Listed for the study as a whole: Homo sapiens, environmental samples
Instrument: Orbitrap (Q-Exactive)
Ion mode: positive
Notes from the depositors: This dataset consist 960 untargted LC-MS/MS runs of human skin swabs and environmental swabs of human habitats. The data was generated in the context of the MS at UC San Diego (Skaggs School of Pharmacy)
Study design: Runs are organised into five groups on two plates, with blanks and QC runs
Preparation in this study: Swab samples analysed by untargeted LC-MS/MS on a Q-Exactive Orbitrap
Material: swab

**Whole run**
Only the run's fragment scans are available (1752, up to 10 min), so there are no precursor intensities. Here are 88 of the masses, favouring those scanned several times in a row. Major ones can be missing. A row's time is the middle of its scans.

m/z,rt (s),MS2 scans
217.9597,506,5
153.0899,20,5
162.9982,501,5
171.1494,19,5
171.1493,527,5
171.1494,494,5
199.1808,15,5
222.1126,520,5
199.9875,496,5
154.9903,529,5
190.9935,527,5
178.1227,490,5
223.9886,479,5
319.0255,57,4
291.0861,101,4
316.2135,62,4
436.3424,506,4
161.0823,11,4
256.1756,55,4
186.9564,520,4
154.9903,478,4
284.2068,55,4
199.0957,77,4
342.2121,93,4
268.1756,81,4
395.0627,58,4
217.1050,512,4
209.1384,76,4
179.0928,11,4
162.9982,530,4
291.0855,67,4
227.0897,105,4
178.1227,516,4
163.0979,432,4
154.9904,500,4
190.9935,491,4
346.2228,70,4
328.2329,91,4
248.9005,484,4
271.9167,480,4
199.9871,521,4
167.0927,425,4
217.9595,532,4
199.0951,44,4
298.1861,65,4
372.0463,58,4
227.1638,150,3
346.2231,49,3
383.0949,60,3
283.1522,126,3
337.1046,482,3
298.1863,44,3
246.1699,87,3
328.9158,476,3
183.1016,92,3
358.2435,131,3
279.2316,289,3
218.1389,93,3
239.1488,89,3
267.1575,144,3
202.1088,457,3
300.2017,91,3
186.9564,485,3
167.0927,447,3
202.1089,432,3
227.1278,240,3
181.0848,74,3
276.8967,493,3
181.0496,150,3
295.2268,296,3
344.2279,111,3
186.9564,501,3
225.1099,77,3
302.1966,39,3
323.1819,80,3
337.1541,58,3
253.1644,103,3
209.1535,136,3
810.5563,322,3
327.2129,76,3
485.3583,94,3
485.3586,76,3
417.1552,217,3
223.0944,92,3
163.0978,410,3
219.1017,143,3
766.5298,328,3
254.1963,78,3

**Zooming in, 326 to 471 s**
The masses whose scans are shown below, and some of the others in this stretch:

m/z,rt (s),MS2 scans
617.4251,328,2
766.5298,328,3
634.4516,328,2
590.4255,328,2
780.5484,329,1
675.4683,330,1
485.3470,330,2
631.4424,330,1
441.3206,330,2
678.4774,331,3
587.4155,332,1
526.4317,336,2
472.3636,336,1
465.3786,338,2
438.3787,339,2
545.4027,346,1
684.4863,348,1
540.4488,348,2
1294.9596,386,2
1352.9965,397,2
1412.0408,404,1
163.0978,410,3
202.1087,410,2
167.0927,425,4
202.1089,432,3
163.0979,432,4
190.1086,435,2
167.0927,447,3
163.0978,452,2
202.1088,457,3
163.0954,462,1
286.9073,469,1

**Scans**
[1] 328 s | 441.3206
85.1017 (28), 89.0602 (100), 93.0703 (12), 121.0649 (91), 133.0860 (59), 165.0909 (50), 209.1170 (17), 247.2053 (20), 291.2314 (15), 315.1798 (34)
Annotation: Composition C25H45O6+; not identified further. Likely class: Benzene and substituted derivatives. Possibly formed in the source.
Peak assignments:
  85.1017 = C6H13+
  93.0703 = C7H9+
  121.0649 = C8H9O+
  165.0909 = C10H13O2+
  209.1170 = C12H17O3+
  247.2053 = C17H27O+ (loss of C8H18O5)
  291.2314 = C19H31O2+ (loss of C6H14O4)
  315.1798 = C16H27O6+ (loss of C9H18)

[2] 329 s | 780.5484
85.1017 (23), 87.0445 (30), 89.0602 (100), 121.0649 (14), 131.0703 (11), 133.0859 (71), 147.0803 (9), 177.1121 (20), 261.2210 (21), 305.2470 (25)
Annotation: Likely formula C40H74O13 ([M+NH4]+, ion C40H78NO13+).
Structure candidates for C40H74O13 [M+NH4]+, most likely first:
  CCCCCCCCCCc1ccc(OCCOCCOCCOCCOCCOCCOCCOCCOCCOCCOCCOCCO)cc1 (in silico) (13%)
  other (87%)
Peak assignments:
  85.1017 = C6H13+
  87.0445 = C4H7O2+
  89.0602 = C4H9O2+
  121.0649 = C8H9O+
  131.0703 = C6H11O3+
  147.0803 = C10H11O+
  261.2210 = C18H29O+
  305.2470 = C20H33O2+

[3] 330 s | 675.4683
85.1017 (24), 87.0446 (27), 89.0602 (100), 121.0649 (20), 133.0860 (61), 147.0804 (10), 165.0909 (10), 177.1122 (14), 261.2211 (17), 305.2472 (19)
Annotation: Likely formula C36H66O11 ([M+H]+, ion C36H67O11+).
Structure candidates for C36H66O11 [M+H]+, most likely first:
  CCCCCCCCCCc1ccc(OCCOCCOCCOCCOCCOCCOCCOCCOCCOCCO)cc1 (in silico) (12%)
  CCCCCCCCCCc1ccccc1OCCOCCOCCOCCOCCOCCOCCOCCOCCOCCO (7%)
  other (81%)
Peak assignments:
  85.1017 = C6H13+
  87.0446 = C4H7O2+
  89.0602 = C4H9O2+
  121.0649 = C8H9O+
  147.0804 = C10H11O+
  165.0909 = C10H13O2+
  261.2211 = C18H29O+
  305.2472 = C20H33O2+

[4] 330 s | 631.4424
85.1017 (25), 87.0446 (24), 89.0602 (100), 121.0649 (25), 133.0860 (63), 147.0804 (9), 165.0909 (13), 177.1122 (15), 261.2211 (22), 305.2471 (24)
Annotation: Composition C34H63O10+; not identified further.
Peak assignments:
  85.1017 = C6H13+
  87.0446 = C4H7O2+
  121.0649 = C8H9O+
  147.0804 = C10H11O+
  165.0909 = C10H13O2+
  261.2211 = C18H29O+
  305.2471 = C20H33O2+

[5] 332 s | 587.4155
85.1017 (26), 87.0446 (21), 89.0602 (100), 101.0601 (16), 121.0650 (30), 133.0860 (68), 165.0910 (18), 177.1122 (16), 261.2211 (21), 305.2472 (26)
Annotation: Likely formula C32H58O9 ([M+H]+, ion C32H59O9+).
Structure candidates for C32H58O9 [M+H]+, most likely first:
  CCCCCCCCCCc1ccc(OCCOCCOCCOCCOCCOCCOCCOCCO)cc1 (in silico) (13%)
  other (87%)
Peak assignments:
  85.1017 = C6H13+
  87.0446 = C4H7O2+
  101.0601 = C5H9O2+
  121.0650 = C8H9O+
  165.0910 = C10H13O2+
  261.2211 = C18H29O+
  305.2472 = C20H33O2+

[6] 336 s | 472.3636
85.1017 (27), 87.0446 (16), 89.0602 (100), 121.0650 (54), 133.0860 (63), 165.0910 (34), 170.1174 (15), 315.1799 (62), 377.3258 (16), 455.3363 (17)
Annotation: Likely formula C26H46O6 ([M+NH4]+, ion C26H50NO6+). Likely class: Benzene and substituted derivatives.
Structure candidates for C26H46O6 [M+NH4]+, most likely first:
  CCCCCCCC(C)(C)c1ccc(OCCOCCOCCOCCOCCO)cc1 (in silico) (7%)
  CCCCCCCCCCc1ccc(OCCOCCOCCOCCOCCO)cc1 (in silico) (6%)
  other (87%)
Peak assignments:
  85.1017 = C6H13+
  87.0446 = C4H7O2+
  121.0650 = C8H9O+
  165.0910 = C10H13O2+
  170.1174 = C9H16NO2+
  315.1799 = C16H27O6+ (loss of C10H23N)
  377.3258 = C21H45O5+ (loss of C5H5NO)
  455.3363 = C26H47O6+ (loss of NH3)

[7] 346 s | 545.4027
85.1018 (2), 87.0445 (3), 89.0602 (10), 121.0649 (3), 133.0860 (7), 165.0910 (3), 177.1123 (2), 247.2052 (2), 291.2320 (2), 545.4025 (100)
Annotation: Likely formula C28H58O8 ([M+Na]+, ion C28H58NaO8+). Likely class: Organooxygen compounds. Another ion of the same compound would help confirm this.
Peak assignments:
  85.1018 = C6H13+
  87.0445 = C4H7O2+
  121.0649 = C8H9O+
  165.0910 = C10H13O2+
  247.2052 = C17H27O+
  291.2320 = C19H31O2+
  545.4025 = precursor

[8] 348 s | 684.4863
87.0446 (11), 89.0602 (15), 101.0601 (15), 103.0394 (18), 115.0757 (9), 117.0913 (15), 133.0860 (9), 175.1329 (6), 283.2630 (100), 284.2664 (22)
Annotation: Tentatively CCCCCCCCCCCCCCCC(=O)OCCOCCOCCOCCOCCOCCOCCOCCOCC(=O)O or a related isomer (C34H66O12, [M+NH4]+). Likely class: Carboxylic acids and derivatives.
Peak assignments:
  87.0446 = C4H7O2+
  89.0602 = C4H9O2+
  101.0601 = C5H9O2+
  103.0394 = C4H7O3+
  115.0757 = C6H11O2+
  117.0913 = C6H13O2+
  175.1329 = C9H19O3+
  283.2630 = C18H35O2+

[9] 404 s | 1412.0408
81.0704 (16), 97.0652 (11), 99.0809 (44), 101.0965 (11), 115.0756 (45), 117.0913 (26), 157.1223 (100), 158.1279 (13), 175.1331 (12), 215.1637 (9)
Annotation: Low-mass fragments fit 117.0913 C6H13O2+, 115.0756 C6H11O2+, 101.0965 C6H13O+, 99.0809 C6H11O+, 97.0652 C6H9O+, 81.0704 C6H9+.

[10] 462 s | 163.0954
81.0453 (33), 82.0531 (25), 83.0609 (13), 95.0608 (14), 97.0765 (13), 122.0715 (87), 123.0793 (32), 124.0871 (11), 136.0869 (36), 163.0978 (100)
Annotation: Low-mass fragments fit 124.0871 C6H10N3+, 97.0765 C5H9N2+, 95.0608 C5H7N2+, 83.0609 C4H7N2+, 81.0453 C4H5N2+.

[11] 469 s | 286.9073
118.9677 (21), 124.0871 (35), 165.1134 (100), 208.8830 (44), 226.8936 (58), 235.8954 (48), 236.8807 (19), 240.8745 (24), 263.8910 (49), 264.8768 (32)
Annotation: Likely inorganic or metal-containing ion.

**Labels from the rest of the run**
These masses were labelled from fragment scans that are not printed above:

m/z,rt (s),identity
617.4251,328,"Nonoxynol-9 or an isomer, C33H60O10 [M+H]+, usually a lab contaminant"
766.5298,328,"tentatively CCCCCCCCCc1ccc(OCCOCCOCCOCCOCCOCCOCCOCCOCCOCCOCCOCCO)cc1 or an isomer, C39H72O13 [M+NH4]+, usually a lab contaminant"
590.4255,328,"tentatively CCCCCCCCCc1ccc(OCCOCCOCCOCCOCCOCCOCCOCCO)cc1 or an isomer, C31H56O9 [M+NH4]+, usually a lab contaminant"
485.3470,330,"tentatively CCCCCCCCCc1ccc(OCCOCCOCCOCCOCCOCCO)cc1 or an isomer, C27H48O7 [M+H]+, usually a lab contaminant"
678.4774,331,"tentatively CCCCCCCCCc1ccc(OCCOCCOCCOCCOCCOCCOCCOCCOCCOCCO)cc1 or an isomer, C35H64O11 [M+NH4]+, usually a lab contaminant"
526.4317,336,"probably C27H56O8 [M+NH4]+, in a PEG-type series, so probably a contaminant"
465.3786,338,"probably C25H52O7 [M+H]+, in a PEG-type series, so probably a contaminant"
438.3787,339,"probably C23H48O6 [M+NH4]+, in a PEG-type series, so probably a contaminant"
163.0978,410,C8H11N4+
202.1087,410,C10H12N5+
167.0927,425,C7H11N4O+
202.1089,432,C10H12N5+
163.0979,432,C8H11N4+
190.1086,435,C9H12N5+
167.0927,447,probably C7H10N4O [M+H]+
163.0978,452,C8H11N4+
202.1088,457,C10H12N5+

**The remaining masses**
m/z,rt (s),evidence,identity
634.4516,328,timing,"probably [M+NH4]+ of the molecule that gives 617.4251 (Nonoxynol-9 or an isomer), usually a lab contaminant"
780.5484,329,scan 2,"probably C40H74O13 [M+NH4]+, in a PEG-type series, so probably a contaminant"
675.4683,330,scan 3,probably C36H66O11 [M+H]+
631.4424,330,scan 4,C34H63O10+
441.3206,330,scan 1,"C25H45O6+, in a PEG-type series, so probably a contaminant"
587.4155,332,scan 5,probably C32H58O9 [M+H]+
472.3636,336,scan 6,"probably C26H46O6 [M+NH4]+, in a PEG-type series, so probably a contaminant"
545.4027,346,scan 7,probably C28H58O8 [M+Na]+
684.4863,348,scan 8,"tentatively CCCCCCCCCCCCCCCC(=O)OCCOCCOCCOCCOCCOCCOCCOCCOCC(=O)O or an isomer, C34H66O12 [M+NH4]+, usually a lab contaminant"
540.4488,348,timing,probably [M+NH4]+ of the molecule that gives 545.4027 (C28H58O8)
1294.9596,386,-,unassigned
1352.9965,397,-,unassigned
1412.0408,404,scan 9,unassigned
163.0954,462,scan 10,unassigned
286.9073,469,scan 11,probably an inorganic or metal-containing ion

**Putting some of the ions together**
- At 328 s, 2 masses probably come from one molecule, Nonoxynol-9 or an isomer (C33H60O10), usually a lab contaminant: 617.4251 [M+H]+ and 634.4516 [M+NH4]+.
- At 346 s, 2 masses probably come from one molecule, C28H58O8: 545.4027 [M+Na]+ and 540.4488 [M+NH4]+.